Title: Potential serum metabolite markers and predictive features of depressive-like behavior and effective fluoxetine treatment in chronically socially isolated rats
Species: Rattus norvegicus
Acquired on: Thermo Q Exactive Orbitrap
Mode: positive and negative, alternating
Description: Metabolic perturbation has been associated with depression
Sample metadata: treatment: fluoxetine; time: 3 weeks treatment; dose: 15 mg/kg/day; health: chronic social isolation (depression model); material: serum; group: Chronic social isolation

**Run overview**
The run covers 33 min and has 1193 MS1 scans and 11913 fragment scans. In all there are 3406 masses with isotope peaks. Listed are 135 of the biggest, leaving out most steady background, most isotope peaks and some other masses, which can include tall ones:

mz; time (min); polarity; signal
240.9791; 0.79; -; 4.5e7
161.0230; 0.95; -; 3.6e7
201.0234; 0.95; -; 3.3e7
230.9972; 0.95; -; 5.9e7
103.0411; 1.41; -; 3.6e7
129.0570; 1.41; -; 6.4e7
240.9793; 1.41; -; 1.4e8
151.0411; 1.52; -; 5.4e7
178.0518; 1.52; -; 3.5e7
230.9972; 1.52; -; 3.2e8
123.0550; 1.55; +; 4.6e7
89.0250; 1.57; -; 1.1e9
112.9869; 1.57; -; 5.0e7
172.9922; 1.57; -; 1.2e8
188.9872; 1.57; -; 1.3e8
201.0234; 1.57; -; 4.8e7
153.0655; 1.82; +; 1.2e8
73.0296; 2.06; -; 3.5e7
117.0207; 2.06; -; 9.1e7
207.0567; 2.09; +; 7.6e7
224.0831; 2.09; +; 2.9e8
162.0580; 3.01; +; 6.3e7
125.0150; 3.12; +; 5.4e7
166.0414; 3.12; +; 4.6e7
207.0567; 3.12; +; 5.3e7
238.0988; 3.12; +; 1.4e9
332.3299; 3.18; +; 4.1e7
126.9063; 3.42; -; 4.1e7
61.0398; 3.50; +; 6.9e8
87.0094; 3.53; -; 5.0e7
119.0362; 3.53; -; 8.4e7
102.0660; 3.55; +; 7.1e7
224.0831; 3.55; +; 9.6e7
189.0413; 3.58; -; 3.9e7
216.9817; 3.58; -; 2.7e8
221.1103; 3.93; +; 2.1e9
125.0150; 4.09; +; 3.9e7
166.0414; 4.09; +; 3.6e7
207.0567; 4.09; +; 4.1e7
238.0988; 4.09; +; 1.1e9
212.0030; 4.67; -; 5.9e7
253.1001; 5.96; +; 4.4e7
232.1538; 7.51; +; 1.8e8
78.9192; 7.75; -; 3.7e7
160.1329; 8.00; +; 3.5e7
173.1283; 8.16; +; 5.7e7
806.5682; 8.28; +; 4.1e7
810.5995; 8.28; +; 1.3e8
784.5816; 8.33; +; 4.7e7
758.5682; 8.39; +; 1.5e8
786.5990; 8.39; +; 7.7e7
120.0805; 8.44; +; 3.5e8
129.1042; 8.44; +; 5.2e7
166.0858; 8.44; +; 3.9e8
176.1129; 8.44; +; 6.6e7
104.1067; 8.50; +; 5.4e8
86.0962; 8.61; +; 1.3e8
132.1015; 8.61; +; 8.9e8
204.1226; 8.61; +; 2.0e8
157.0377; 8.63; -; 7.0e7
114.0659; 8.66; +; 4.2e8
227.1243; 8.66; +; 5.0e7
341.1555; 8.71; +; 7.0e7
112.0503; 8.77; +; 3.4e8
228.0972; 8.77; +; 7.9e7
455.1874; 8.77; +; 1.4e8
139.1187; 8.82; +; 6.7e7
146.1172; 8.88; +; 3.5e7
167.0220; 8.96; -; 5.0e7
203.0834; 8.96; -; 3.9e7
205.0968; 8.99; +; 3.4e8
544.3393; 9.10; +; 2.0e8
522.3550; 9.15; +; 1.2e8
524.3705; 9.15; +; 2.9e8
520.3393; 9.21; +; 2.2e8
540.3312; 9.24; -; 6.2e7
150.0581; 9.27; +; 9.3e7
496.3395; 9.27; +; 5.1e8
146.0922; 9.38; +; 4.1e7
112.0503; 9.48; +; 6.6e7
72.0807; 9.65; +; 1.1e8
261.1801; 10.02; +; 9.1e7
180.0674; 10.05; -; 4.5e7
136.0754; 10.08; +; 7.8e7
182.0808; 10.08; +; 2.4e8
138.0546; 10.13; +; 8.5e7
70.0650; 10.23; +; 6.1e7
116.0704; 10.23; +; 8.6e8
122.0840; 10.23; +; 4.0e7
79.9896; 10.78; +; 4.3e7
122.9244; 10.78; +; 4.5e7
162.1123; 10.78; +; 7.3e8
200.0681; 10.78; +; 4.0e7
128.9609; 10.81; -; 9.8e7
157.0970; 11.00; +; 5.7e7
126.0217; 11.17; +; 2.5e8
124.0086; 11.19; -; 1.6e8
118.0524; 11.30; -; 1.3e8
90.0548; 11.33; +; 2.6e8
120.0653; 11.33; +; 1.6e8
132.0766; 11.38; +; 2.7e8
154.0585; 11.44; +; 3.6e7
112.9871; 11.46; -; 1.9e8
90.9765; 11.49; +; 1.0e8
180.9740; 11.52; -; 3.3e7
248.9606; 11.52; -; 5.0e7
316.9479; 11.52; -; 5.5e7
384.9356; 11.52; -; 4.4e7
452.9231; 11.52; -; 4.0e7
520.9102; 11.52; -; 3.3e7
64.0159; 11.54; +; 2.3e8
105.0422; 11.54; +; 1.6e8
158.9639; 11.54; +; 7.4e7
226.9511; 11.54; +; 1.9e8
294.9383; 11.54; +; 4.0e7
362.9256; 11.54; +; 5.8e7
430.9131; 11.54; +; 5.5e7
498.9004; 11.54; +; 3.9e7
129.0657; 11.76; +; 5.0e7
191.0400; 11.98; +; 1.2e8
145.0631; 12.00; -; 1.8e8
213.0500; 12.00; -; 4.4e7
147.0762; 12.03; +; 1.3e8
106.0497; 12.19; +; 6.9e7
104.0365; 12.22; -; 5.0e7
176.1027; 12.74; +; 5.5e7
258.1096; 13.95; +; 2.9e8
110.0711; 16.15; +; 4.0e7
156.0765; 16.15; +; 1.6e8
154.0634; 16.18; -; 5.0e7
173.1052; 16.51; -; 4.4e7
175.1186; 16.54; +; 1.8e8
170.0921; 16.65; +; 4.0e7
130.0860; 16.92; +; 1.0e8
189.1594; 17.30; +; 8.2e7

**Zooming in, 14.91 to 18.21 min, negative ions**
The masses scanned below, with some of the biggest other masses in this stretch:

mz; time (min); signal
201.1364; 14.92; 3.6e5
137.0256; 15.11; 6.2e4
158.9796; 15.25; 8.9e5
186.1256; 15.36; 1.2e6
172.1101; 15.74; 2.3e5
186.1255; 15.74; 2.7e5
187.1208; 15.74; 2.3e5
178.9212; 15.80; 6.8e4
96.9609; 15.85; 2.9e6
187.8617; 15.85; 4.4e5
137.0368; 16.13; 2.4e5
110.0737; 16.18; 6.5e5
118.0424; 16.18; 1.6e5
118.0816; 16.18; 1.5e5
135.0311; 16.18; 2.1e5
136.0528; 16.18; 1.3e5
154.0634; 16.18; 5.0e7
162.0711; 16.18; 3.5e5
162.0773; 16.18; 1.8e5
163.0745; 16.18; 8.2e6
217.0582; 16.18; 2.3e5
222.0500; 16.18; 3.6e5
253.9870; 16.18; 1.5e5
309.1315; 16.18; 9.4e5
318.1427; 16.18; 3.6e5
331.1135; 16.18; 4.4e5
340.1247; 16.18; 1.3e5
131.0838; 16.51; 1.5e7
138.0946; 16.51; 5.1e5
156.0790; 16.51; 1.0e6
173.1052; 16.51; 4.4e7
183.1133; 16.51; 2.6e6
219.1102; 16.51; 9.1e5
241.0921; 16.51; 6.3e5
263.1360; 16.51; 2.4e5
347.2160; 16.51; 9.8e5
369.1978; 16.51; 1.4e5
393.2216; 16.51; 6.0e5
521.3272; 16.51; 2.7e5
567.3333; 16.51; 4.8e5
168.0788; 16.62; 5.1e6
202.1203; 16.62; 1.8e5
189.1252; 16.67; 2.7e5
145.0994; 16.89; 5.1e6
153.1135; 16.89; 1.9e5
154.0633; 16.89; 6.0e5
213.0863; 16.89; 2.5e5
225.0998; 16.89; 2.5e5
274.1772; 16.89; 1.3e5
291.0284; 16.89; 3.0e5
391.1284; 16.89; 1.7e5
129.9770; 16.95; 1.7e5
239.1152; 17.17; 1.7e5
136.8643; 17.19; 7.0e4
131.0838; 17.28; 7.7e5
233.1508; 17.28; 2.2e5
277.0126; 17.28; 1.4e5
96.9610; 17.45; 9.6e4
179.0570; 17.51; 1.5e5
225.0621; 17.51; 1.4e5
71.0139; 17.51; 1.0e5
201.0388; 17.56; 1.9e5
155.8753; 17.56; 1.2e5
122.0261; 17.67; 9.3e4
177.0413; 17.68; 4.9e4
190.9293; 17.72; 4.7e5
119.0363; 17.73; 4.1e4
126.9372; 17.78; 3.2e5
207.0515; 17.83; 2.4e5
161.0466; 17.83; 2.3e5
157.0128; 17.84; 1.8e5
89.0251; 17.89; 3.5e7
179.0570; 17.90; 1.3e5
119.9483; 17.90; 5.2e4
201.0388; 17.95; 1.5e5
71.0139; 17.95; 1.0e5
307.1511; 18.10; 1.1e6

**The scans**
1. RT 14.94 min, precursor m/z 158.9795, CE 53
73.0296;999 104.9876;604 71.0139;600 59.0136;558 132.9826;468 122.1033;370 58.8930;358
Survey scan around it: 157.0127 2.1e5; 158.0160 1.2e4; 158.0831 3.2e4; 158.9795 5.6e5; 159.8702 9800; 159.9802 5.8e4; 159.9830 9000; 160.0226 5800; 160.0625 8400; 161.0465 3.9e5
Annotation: Reads as inorganic or metal-containing ion. A better scan would help confirm this.

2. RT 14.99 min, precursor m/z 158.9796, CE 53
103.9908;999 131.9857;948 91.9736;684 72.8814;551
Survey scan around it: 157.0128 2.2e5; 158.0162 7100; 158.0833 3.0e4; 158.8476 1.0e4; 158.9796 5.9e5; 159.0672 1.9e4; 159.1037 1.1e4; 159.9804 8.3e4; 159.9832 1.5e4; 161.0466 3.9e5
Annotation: Reads as inorganic or metal-containing ion. A better scan would help confirm this.

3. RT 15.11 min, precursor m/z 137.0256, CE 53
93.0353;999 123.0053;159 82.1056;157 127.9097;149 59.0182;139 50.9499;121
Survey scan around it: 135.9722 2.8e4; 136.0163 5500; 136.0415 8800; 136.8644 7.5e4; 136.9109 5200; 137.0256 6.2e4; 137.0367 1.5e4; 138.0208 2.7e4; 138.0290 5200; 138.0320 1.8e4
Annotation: Precursor loses CO2 to 93.0353. The spectrum may be mixed.

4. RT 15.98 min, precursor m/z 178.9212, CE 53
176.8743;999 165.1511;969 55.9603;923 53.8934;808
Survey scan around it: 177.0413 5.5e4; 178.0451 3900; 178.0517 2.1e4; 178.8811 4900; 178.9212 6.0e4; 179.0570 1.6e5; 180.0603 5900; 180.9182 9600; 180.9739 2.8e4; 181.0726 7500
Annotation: Reads as inorganic or metal-containing ion. The spectrum may be mixed.

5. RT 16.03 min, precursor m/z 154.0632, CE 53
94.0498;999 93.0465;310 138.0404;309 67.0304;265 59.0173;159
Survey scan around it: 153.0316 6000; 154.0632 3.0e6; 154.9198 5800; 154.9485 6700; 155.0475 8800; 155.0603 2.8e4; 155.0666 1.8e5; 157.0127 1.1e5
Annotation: Unassigned.

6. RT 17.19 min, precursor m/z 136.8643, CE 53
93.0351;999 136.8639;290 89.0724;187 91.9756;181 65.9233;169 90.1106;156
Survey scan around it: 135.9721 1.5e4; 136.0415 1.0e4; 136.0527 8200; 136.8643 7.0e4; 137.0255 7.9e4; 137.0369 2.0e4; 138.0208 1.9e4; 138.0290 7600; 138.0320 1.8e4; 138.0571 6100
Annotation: Not annotated. The spectrum may be mixed.

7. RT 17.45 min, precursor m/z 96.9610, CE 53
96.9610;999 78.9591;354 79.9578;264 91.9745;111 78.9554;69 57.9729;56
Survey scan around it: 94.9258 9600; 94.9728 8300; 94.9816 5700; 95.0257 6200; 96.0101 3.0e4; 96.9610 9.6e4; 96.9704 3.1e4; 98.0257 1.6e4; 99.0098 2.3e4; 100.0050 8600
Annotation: Reads as inorganic or metal-containing ion. A better scan would help confirm this.

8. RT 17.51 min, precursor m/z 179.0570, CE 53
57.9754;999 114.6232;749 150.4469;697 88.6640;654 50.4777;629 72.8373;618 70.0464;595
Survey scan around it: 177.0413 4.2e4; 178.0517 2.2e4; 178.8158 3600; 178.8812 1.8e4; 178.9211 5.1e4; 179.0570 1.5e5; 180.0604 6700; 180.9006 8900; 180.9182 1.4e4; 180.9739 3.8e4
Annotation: Best ion formula, uncertain: C7H7N4O2-. A better scan would help confirm this. Much of the strong signal is not assigned to this ion.

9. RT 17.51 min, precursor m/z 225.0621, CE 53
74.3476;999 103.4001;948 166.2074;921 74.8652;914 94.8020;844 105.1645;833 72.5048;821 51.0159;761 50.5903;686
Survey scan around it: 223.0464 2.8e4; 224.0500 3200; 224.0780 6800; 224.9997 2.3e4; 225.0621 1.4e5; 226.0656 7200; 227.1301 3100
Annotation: Best ion formula, uncertain: C8H9N4O4-. Another ion of the same compound would help confirm this. Much of the strong signal is not assigned to this ion.

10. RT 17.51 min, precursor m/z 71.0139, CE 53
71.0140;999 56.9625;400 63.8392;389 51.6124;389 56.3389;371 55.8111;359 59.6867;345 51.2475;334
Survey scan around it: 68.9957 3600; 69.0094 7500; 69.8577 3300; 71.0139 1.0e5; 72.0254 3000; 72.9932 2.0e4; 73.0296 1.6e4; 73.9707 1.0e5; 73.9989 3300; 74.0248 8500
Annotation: Best ion formula, uncertain: C3H3O2-. Another ion of the same compound would help confirm this. Much of the strong signal is not assigned to this ion.

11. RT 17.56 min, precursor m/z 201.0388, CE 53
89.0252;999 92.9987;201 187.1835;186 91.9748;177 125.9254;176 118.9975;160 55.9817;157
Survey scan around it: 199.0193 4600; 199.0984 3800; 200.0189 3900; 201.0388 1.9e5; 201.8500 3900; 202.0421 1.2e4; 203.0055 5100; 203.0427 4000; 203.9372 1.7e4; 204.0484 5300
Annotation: Best ion formula, uncertain: C7H6N4NaO2-. Another ion of the same compound would help confirm this.

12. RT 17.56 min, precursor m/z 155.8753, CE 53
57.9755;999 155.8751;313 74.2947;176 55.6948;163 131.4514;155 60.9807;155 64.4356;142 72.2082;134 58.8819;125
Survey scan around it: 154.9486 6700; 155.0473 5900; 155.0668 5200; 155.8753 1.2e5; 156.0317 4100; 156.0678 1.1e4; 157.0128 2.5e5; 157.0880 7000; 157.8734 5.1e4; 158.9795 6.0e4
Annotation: Reads as inorganic or metal-containing ion. A better scan would help confirm this.

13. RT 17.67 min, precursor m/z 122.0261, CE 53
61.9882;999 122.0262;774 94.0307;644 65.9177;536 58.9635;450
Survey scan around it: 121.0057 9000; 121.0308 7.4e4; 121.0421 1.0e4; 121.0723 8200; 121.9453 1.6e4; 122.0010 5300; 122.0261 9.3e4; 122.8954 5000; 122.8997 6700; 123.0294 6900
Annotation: Reads as inorganic or metal-containing ion.

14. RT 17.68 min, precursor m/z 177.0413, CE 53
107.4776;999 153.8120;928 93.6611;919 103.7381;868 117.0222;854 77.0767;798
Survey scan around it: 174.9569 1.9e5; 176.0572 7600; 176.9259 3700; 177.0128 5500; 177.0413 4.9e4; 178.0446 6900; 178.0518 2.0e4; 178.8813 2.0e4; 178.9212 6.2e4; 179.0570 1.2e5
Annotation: Best ion formula, uncertain: C7H5N4O2-. Much of the strong signal is not assigned to this ion.

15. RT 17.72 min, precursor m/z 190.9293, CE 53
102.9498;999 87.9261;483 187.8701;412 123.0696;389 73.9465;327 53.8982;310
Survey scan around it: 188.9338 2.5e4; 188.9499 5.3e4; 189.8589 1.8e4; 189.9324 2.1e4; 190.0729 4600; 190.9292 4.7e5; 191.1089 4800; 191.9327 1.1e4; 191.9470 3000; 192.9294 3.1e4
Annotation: Reads as inorganic or metal-containing ion.

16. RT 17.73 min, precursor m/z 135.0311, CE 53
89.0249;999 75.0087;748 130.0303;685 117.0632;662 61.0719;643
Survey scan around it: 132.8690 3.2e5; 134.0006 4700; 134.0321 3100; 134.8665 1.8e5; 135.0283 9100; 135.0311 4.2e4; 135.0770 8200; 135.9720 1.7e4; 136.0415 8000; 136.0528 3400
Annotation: Best ion formula, uncertain: C5H3N4O-. The spectrum may be mixed.

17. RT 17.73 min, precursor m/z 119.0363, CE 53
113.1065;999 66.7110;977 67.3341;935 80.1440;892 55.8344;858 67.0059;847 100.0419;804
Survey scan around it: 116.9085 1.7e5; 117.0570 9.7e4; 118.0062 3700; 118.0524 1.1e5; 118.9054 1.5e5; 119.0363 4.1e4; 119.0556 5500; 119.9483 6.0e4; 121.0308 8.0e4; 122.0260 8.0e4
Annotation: Best ion formula, uncertain: C5H3N4-. Much of the strong signal is not assigned to this ion. The spectrum may be mixed.

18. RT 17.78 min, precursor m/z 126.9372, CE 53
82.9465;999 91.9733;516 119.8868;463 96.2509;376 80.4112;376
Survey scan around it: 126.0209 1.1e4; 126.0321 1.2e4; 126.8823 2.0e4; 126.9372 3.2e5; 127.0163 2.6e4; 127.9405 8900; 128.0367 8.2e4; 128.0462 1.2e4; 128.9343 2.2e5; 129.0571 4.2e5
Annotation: Reads as inorganic or metal-containing ion. A better scan would help confirm this.

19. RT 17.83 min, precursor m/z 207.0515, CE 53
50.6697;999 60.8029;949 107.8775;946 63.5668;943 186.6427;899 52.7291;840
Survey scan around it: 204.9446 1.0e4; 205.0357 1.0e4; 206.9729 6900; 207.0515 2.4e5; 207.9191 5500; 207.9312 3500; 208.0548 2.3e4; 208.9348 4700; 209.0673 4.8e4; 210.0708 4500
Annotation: Best ion formula, uncertain: C7H11O7-. A better scan would help confirm this. Much of the strong signal is not assigned to this ion.

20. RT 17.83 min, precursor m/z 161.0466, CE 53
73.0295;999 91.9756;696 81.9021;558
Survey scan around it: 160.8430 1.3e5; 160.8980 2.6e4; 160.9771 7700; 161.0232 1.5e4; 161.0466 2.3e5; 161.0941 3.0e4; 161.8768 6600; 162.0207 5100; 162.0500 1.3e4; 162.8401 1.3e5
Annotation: Best ion formula, uncertain: C7H5N4O-. Another ion of the same compound would help confirm this.

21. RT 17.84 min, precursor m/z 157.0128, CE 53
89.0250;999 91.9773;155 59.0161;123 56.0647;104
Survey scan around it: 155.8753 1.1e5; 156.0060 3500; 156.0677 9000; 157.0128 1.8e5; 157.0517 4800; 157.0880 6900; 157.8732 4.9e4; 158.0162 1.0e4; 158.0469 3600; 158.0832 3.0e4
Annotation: Best ion formula, uncertain: C5H2N4NaO-. Another ion of the same compound would help confirm this. Much of the strong signal is not assigned to this ion.

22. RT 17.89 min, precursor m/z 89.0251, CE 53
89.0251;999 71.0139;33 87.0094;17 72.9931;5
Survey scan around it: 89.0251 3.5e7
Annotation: Likely formula C3H6O3 ([M-H]-, ion C3H5O3-).
Possible structures for C3H6O3 [M-H]- (probability):
  Lactic acid, CC(O)C(=O)O: 0.17
  1,1-dihydroxypropan-2-one, CC(=O)C(O)O: 0.08
  Dihydroxyacetone, O=C(CO)CO: 0.06
  prop-2-ene-1,1,2-triol, C=C(O)C(O)O: 0.05
  3,3-dihydroxypropanal, O=CCC(O)O: 0.04
  something else: 0.60
Annotated peaks:
  71.0139 C3H3O2- loss of H2O
  72.9931 C2HO3- loss of CH4
  89.0251 precursor

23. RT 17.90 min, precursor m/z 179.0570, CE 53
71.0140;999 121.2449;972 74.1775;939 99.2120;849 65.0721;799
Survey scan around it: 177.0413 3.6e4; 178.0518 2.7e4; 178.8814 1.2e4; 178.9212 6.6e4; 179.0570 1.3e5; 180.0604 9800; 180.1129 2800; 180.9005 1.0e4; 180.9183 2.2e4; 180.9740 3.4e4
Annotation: Best ion formula, uncertain: C7H7N4O2-. A better scan would help confirm this. Much of the strong signal is not assigned to this ion.

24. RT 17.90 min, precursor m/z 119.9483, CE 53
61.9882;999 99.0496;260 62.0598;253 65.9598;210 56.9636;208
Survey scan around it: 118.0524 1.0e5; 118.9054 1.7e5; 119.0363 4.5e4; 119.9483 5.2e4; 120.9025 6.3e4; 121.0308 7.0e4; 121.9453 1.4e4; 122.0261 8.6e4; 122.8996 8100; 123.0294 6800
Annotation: Reads as inorganic or metal-containing ion.

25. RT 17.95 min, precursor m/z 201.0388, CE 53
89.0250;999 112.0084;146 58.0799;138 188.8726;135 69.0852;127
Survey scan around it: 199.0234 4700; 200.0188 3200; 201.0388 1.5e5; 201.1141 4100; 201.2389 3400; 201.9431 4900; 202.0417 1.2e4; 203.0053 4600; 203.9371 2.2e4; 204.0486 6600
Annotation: Best ion formula, uncertain: C7H6N4NaO2-. Another ion of the same compound would help confirm this.

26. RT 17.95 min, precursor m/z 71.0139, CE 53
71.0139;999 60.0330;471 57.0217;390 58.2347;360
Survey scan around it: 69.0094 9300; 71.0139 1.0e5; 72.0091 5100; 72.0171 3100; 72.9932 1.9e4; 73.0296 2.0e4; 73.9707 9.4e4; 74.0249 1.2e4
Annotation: Best ion formula, uncertain: C3H3O2-. Another ion of the same compound would help confirm this. Much of the strong signal is not assigned to this ion.

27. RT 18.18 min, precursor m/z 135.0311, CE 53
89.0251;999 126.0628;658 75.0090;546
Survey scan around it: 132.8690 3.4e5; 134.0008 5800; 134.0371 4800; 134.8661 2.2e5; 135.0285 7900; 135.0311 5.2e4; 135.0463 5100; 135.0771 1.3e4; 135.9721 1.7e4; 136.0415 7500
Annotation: The ion is C5H3N4O-. The spectrum may be mixed.

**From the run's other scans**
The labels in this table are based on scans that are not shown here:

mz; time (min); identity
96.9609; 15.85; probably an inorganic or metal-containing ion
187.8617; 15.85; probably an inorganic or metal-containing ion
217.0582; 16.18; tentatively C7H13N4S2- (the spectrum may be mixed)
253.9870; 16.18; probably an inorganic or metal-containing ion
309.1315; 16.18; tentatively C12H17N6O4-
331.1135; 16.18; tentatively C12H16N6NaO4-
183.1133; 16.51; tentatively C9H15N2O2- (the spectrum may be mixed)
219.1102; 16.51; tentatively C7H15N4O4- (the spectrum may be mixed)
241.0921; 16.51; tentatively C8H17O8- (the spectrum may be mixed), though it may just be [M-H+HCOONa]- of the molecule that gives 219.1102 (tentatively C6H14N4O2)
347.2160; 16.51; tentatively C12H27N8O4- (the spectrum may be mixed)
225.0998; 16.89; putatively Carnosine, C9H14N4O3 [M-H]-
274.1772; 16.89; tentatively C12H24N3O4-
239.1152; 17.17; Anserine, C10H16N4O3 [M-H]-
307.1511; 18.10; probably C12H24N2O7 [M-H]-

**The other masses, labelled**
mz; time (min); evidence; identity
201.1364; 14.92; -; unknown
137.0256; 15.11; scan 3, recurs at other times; unknown (perhaps background, or a peak's tail)
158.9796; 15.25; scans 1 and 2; probably an inorganic or metal-containing ion
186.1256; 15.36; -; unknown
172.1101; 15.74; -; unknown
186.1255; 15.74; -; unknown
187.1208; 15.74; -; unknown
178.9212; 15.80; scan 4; probably an inorganic or metal-containing ion
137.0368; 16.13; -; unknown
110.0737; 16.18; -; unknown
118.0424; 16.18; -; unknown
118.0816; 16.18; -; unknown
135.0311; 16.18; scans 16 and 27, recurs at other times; tentatively C5H3N4O- (the spectrum may be mixed) (perhaps background, or a peak's tail)
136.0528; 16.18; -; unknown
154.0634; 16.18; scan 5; unknown
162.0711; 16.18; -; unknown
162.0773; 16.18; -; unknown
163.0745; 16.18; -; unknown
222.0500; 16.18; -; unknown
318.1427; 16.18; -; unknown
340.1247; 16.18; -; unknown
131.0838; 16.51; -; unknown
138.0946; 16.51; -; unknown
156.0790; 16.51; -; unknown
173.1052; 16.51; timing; probably [M-H]- of the molecule that gives 219.1102 (tentatively C6H14N4O2)
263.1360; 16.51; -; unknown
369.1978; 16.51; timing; probably [M+Na-2H]- of the molecule that gives 347.2160 (tentatively C12H28N8O4)
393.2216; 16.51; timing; probably [M+HCOO]- of the molecule that gives 347.2160 (tentatively C12H28N8O4)
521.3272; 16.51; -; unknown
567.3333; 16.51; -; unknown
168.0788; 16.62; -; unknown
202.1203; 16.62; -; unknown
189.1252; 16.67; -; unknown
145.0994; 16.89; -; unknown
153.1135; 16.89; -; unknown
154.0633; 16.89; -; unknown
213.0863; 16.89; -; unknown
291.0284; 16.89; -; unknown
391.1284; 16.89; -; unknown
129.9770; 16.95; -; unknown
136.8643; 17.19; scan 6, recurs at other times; unknown (perhaps background, or a peak's tail)
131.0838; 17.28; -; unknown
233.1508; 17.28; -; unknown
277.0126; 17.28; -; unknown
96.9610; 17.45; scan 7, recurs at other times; probably an inorganic or metal-containing ion (perhaps background, or a peak's tail)
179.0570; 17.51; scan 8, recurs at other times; tentatively C7H7N4O2- (the spectrum may be mixed) (perhaps background, or a peak's tail)
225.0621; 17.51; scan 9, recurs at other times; tentatively C8H9N4O4- (the spectrum may be mixed) (perhaps background, or a peak's tail)
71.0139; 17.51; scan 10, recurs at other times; tentatively C3H3O2- (the spectrum may be mixed) (perhaps background, or a peak's tail)
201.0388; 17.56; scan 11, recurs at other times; tentatively C7H6N4NaO2- (perhaps background, or a peak's tail)
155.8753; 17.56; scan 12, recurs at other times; probably an inorganic or metal-containing ion (perhaps background, or a peak's tail)
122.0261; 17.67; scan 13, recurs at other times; probably an inorganic or metal-containing ion (perhaps background, or a peak's tail)
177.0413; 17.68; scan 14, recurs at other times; tentatively C7H5N4O2- (the spectrum may be mixed) (perhaps background, or a peak's tail)
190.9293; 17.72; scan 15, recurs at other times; probably an inorganic or metal-containing ion (perhaps background, or a peak's tail)
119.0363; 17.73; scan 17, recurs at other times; tentatively C5H3N4- (the spectrum may be mixed) (perhaps background, or a peak's tail)
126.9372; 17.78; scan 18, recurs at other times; probably an inorganic or metal-containing ion (perhaps background, or a peak's tail)
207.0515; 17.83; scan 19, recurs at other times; tentatively C7H11O7- (the spectrum may be mixed) (perhaps background, or a peak's tail)
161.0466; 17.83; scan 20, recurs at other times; tentatively C7H5N4O- (perhaps background, or a peak's tail)
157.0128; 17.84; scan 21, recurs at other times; tentatively C5H2N4NaO- (the spectrum may be mixed) (perhaps background, or a peak's tail)
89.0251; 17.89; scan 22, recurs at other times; probably C3H6O3 [M-H]- (perhaps background, or a peak's tail)
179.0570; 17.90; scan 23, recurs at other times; tentatively C7H7N4O2- (the spectrum may be mixed) (perhaps background, or a peak's tail)
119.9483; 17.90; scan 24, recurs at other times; probably an inorganic or metal-containing ion (perhaps background, or a peak's tail)
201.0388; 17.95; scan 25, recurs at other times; tentatively C7H6N4NaO2- (perhaps background, or a peak's tail)
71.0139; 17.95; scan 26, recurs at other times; tentatively C3H3O2- (the spectrum may be mixed) (perhaps background, or a peak's tail)

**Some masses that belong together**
- At 16.51 min, 3 masses probably come from one molecule, C12H28N8O4: 347.2160 [M-H]-, 393.2216 [M+HCOO]- and 369.1978 [M+Na-2H]-.
- At 16.51 min, 2 masses probably come from one molecule, C6H14N4O2: 219.1102 [M+HCOO]- and 173.1052 [M-H]-.